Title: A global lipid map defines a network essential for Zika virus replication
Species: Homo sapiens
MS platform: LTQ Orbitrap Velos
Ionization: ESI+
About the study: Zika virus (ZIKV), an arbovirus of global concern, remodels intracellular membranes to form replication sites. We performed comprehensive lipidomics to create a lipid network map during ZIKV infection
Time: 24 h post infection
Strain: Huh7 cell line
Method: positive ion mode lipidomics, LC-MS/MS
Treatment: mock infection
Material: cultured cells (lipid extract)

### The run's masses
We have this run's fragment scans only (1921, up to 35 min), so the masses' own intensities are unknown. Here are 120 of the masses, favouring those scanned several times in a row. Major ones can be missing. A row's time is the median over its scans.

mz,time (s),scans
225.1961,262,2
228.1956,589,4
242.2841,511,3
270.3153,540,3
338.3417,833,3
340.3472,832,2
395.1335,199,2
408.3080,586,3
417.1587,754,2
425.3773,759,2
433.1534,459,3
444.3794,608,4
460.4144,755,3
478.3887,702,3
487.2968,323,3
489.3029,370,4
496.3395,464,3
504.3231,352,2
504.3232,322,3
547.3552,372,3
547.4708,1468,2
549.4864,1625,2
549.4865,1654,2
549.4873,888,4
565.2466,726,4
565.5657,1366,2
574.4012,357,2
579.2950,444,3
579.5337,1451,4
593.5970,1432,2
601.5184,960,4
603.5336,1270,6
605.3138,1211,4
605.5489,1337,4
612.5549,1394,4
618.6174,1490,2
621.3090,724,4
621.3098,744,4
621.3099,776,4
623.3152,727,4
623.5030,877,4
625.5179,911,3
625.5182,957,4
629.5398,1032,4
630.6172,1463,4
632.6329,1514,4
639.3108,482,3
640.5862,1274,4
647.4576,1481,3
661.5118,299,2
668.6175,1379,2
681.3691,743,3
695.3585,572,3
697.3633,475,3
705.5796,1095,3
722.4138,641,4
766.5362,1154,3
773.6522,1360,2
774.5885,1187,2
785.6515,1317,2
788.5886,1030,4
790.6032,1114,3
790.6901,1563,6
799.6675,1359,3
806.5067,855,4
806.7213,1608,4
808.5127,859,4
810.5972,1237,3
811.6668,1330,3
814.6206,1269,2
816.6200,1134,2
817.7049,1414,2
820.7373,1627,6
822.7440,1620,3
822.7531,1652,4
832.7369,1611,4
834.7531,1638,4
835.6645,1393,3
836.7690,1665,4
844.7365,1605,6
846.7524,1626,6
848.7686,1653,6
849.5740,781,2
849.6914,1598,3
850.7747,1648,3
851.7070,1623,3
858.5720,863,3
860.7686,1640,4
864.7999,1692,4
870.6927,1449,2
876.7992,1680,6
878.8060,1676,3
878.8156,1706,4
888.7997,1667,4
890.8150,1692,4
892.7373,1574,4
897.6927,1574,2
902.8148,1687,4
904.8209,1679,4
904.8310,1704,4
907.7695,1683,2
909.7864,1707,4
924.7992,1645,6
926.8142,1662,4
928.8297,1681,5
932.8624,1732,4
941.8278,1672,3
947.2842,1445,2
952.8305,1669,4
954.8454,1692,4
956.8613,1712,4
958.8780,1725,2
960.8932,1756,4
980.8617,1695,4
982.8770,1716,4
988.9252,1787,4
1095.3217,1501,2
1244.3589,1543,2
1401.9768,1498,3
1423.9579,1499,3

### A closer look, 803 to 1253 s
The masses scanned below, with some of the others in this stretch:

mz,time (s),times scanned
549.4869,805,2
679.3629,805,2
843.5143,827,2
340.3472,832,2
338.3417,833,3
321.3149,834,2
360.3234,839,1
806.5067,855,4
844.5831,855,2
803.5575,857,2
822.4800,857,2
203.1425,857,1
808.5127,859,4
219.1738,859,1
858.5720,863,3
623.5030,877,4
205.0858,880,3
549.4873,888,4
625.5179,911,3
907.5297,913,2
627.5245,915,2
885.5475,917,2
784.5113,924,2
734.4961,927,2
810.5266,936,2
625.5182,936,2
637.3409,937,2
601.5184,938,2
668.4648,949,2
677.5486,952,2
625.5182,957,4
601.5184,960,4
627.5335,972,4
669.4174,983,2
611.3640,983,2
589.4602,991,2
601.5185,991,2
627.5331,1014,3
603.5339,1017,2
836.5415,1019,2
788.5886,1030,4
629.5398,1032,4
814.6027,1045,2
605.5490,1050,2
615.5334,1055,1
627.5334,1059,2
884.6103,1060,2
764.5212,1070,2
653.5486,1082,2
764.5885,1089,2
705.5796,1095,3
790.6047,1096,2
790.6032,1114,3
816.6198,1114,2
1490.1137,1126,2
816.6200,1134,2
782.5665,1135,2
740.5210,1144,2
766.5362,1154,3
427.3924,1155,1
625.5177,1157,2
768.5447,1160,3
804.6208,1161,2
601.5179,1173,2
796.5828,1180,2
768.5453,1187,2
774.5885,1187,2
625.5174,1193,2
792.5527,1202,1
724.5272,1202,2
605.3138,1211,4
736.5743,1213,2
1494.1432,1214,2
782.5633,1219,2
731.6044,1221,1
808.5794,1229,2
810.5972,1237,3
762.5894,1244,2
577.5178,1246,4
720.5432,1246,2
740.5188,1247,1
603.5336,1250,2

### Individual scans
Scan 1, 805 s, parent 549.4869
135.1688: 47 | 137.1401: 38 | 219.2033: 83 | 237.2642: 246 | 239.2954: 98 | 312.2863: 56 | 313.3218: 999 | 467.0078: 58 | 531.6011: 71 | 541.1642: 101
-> The ion is C35H65O4+. A better scan would help confirm this. Much of the strong signal is not assigned to this ion.

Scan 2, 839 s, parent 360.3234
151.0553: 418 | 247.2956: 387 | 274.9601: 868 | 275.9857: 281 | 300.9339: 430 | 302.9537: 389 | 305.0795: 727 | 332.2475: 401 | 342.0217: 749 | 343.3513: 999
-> The ion is C22H43NNaO+. This ion alone may not settle the call. Much of the strong signal is not assigned to this ion.

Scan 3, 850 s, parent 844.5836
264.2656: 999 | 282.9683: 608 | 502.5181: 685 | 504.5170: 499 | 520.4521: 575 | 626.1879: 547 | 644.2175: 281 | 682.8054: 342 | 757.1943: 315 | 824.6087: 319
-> Tentative composition C49H83NO8P+. A better scan would help confirm this. Much of the strong signal is not assigned to this ion.

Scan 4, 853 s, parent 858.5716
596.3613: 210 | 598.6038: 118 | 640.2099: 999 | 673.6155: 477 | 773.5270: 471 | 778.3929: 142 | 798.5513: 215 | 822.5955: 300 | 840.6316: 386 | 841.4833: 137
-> Mass differences fit HCl to 822.5955, C2H4O2 to 798.5513. No formula scored well. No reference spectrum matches.

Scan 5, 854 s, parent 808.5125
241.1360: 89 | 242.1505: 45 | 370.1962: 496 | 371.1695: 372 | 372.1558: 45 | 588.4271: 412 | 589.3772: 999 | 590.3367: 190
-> Tentative composition C48H69N3NaO6+. The selected precursor is its M+2 isotope peak. Confidence 0.65.

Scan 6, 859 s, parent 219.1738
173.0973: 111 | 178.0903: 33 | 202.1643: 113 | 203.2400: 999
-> Tentative composition C15H23O+. Much of the strong signal is not assigned to this ion.

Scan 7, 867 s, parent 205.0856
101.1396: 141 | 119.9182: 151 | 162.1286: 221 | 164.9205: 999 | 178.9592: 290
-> Tentative composition C12H13O3+.

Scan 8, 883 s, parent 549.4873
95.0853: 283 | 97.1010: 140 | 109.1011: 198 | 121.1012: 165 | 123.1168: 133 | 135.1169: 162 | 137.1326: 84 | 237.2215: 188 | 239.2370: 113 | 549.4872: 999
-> Likely formula C35H66O5 ([M+H-H2O]+, ion C35H65O4+). Confidence 0.92. Likely class: Glycerolipids.

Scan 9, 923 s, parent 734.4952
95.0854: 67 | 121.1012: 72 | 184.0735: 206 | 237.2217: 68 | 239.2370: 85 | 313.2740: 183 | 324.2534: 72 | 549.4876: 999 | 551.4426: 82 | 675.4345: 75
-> Likely formula C38H72NO10P ([M+H]+, ion C38H73NO10P+). Confidence 0.98. Likely class: Glycerophospholipids.

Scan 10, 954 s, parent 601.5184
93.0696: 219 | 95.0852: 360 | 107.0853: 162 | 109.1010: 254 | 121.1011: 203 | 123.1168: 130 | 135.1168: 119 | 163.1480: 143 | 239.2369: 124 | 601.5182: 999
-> Fragment formulas: 109.1010 C8H13+, 95.0852 C7H11+. Likely formula C39H70O5 ([M+H-H2O]+, ion C39H69O4+). Confidence 0.96. Likely class: Glycerolipids.

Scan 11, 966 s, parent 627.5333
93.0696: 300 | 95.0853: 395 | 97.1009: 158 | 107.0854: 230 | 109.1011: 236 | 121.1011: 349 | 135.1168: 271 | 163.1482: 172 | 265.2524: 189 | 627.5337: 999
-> Peaks explained: 135.1168 C10H15+, 121.1011 C9H13+, 95.0853 C7H11+, 93.0696 C7H9+. Likely formula C41H72O5 ([M+H-H2O]+, ion C41H71O4+). Confidence 0.99. Likely class: Glycerolipids.

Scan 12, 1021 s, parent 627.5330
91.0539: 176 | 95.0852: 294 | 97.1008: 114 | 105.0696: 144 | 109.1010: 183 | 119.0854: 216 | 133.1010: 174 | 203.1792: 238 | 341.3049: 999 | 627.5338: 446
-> The ion is C41H71O4+. Confidence 0.96. Likely class: Glycerolipids.

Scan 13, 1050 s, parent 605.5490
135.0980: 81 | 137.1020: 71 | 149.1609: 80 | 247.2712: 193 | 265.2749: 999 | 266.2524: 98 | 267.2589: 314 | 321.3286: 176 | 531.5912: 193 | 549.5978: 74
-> The ion is C39H73O4+. A better scan would help confirm this.

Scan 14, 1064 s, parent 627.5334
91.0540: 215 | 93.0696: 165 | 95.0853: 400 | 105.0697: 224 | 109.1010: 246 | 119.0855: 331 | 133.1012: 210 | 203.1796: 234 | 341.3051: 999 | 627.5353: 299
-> The ion is C41H71O4+. Confidence 0.96. Likely class: Glycerolipids.

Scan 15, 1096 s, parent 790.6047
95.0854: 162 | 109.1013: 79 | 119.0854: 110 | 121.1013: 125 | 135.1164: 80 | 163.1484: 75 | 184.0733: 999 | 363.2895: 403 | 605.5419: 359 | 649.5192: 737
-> Small ions: 135.1164 C10H15+, 121.1013 C9H13+, 119.0854 C9H11+, 109.1013 C8H13+, 95.0854 C7H11+. No formula scored well. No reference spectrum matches.

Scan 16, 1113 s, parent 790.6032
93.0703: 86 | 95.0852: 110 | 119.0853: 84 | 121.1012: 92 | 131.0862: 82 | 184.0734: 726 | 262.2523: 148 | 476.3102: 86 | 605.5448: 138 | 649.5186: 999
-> Small ions: 121.1012 C9H13+, 119.0853 C9H11+, 95.0852 C7H11+, 93.0703 C7H9+. No formula scored well. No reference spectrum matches.

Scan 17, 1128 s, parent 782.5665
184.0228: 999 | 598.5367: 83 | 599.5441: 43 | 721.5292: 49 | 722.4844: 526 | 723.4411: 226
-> Tentative composition C44H81NO8P+. A better scan would help confirm this.

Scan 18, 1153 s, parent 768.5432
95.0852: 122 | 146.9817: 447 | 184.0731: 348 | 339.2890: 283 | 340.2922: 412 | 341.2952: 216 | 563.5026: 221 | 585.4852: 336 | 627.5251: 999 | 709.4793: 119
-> Mass differences fit C2H8NO4P to 627.5251. Tentative composition C43H77NO8P+. Confidence 0.85. Likely class: Glycerophospholipids. The selected precursor is its M+2 isotope peak.

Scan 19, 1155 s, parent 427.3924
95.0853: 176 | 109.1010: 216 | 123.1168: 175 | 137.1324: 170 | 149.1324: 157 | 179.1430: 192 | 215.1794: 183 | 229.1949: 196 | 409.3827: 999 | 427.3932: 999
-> Fragments: 409.3827 C30H49+, 109.1010 C8H13+. Likely formula C30H50O ([M+H]+, ion C30H51O+). Confidence 0.71. Likely class: Prenol lipids.
Ranked candidates for C30H50O [M+H]+: obtusifoliol, C=C(CCC(C)C1CCC2(C)C3=C(CCC12C)C1(C)CCC(O)C(C)C1CC3)C(C)C (12%); cycloartenol, CC(C)=CCCC(C)C1CCC2(C)C3CCC4C(C)(C)C(O)CCC45CC35CCC12C (7%); lanosterol, CC(C)=CCCC(C)C1CCC2(C)C3=C(CCC12C)C1(C)CCC(O)C(C)(C)C1CC3 (6%); Citrostadienol, CC=C(CCC(C)C1CCC2C3=CCC4C(C)C(O)CCC4(C)C3CCC21C)C(C)C (6%); C=C(CCC=C(C)CCC=C(C)C)C1CCC2C1(C)CCC1C(C)(C)C(O)CCC12C (4%); not listed (65%)

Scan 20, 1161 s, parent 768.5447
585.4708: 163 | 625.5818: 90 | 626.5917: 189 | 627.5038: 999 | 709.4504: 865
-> Tentative composition C43H77NO8P+. The selected precursor is its M+2 isotope peak.

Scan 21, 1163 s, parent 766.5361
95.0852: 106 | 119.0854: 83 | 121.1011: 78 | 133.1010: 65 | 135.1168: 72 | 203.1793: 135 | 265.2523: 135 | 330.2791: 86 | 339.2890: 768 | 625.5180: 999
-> PE 38:5, C43H76NO8P, [M+H]+; phosphatidylethanolamine by its class-specific fragments.

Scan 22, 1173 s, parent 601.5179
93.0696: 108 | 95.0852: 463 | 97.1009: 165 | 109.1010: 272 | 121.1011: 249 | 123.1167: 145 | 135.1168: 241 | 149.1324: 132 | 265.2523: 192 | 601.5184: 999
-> Assigned product ions: 265.2523 C18H33O+, 135.1168 C10H15+, 121.1011 C9H13+, 109.1010 C8H13+, 97.1009 C7H13+, 95.0852 C7H11+. Likely formula C39H70O5 ([M+H-H2O]+, ion C39H69O4+). Confidence 0.84.

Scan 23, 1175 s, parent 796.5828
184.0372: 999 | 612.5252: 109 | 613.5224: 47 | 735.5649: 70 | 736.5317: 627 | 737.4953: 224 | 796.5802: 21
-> Likely formula C45H82NO8P ([M+H]+, ion C45H83NO8P+). Confidence 0.86. Likely class: Glycerophospholipids. A better scan would help confirm this.

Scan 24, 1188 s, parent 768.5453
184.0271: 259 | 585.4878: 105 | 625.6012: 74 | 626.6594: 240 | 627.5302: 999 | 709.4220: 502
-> Tentative composition C43H77NO8P+. The selected precursor is its M+2 isotope peak.

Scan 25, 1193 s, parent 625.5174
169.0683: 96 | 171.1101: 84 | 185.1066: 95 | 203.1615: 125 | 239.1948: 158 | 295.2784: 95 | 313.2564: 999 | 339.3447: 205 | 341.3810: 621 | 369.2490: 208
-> The ion is C41H69O4+. A better scan would help confirm this. Much of the strong signal is not assigned to this ion.

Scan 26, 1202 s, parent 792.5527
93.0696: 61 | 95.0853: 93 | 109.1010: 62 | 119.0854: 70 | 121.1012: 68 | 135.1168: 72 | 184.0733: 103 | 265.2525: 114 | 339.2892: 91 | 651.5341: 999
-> The ion is C45H79NO8P+. Confidence 1.00. Likely class: Glycerophospholipids.

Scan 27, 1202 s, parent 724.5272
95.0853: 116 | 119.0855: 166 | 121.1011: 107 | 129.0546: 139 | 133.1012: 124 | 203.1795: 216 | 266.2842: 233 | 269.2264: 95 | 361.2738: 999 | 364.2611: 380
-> The ion is C41H75NO7P+. Confidence 1.00. Likely class: Glycerophospholipids.

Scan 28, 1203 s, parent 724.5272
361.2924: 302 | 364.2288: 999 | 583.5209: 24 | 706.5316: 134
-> The ion is C41H75NO7P+. A better scan would help confirm this.

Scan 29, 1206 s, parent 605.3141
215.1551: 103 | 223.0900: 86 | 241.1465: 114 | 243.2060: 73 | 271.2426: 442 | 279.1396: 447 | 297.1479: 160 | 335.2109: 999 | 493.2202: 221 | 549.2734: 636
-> The ion is C33H51O6P2+. A better scan would help confirm this.

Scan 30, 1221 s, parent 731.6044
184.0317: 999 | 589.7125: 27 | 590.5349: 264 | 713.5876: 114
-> The ion is C41H84N2O6P+. Confidence 0.91.

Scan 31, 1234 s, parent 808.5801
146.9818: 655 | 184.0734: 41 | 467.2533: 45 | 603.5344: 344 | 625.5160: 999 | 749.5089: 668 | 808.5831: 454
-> Mass differences fit C3H9N to 749.5089. Tentative composition C44H84NNaO8P+. Confidence 0.64. Likely class: Glycerophospholipids.

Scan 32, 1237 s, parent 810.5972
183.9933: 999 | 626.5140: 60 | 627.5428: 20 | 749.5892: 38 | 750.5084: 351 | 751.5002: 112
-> Tentative composition C46H85NO8P+. A better scan would help confirm this.

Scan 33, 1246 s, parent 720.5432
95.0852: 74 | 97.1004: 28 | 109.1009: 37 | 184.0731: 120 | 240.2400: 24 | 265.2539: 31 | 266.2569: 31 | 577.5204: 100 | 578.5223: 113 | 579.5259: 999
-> Mass differences fit C2H8NO4P to 579.5259. Small ions: 95.0852 C7H11+. No formula scored well. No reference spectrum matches.

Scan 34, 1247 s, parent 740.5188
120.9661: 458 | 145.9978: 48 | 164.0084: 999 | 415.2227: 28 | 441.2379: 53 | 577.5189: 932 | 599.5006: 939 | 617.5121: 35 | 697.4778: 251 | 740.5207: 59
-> Fragment formulas: 697.4778 C37H71NaO8P+, 599.5006 C37H68NaO4+, 577.5189 C37H69O4+, 441.2379 C21H39NaO6P+, 164.0084 C2H8NNaO4P+, 145.9978 C2H6NNaO3P+. Likely formula C39H76NO8P ([M+Na]+, ion C39H76NNaO8P+). Confidence 0.92. Likely class: Glycerophospholipids.

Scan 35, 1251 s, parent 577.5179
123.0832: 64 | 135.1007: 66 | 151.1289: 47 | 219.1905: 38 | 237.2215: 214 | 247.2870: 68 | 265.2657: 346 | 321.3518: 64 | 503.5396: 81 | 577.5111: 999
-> No formula scored well. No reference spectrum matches.

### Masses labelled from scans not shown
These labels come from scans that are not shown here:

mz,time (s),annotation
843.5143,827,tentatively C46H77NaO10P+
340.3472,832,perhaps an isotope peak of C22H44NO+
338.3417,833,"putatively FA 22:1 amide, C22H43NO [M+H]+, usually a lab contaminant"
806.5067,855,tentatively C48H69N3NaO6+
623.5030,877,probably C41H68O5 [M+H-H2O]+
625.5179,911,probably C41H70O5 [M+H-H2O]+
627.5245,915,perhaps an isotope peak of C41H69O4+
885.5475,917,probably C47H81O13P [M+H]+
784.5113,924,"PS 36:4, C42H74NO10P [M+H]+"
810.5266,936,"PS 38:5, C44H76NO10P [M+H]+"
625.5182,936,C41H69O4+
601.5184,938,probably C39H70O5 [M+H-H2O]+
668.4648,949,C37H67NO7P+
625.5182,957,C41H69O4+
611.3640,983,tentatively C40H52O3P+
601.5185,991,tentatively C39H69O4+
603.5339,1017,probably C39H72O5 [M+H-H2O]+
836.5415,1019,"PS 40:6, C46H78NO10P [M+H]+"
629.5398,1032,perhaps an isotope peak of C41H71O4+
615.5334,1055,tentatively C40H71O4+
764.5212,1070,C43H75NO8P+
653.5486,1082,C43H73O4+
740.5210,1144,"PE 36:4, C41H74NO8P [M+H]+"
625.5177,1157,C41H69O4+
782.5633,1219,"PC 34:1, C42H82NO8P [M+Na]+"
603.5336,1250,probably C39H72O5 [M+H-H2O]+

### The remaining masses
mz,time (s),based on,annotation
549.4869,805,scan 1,probably C35H65O4+ (the spectrum may be mixed)
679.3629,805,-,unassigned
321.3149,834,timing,"probably [M+H-NH3]+ of the molecule that gives 338.3417 (putatively FA 22:1 amide), usually a lab contaminant"
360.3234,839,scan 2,probably C22H43NNaO+ (the spectrum may be mixed)
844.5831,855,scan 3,tentatively C49H83NO8P+ (the spectrum may be mixed)
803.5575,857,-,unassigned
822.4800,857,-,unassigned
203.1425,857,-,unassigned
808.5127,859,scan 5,perhaps an isotope peak of C48H69N3NaO6+
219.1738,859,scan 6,tentatively C15H23O+ (the spectrum may be mixed)
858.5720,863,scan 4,unassigned
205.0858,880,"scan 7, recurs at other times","tentatively C12H13O3+ (perhaps background, or a peak's tail)"
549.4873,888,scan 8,probably C35H66O5 [M+H-H2O]+
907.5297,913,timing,probably [M+Na]+ of the molecule that gives 885.5475 (C47H81O13P)
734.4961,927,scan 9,probably C38H72NO10P [M+H]+
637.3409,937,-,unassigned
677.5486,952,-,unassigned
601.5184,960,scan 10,probably C39H70O5 [M+H-H2O]+
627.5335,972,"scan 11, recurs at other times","probably C41H72O5 [M+H-H2O]+ (perhaps background, or a peak's tail)"
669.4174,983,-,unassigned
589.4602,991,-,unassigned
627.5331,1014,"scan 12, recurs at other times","C41H71O4+ (perhaps background, or a peak's tail)"
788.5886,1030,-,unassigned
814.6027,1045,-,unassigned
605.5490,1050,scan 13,probably C39H73O4+
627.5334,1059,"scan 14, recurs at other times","C41H71O4+ (perhaps background, or a peak's tail)"
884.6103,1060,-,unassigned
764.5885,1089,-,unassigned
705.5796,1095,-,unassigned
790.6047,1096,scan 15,unassigned
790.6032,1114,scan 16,unassigned
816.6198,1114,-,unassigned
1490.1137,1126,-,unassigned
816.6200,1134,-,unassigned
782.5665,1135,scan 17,tentatively C44H81NO8P+
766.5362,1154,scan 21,"PE 38:5, C43H76NO8P [M+H]+"
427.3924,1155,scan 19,probably C30H50O [M+H]+
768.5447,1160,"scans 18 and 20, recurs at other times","perhaps an isotope peak of C43H77NO8P+ (perhaps background, or a peak's tail)"
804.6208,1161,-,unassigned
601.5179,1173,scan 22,probably C39H70O5 [M+H-H2O]+
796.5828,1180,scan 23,probably C45H82NO8P [M+H]+
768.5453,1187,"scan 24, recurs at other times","perhaps an isotope peak of C43H77NO8P+ (perhaps background, or a peak's tail)"
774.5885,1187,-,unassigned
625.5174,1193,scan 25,probably C41H69O4+ (the spectrum may be mixed)
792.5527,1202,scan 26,C45H79NO8P+
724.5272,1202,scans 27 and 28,C41H75NO7P+
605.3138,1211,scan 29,probably C33H51O6P2+
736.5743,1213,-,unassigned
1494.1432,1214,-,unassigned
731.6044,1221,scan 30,C41H84N2O6P+
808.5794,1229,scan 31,tentatively C44H84NNaO8P+
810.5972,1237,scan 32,tentatively C46H85NO8P+
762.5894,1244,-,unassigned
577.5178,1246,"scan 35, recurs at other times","unassigned (perhaps background, or a peak's tail)"
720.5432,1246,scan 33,unassigned
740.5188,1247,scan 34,probably C39H76NO8P [M+Na]+

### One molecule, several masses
- At 833 s, 2 masses probably come from one molecule, putatively FA 22:1 amide (C22H43NO), usually a lab contaminant: 338.3417 [M+H]+ and 321.3149 [M+H-NH3]+.
- At 917 s, 2 masses probably come from one molecule, C47H81O13P: 885.5475 [M+H]+ and 907.5297 [M+Na]+.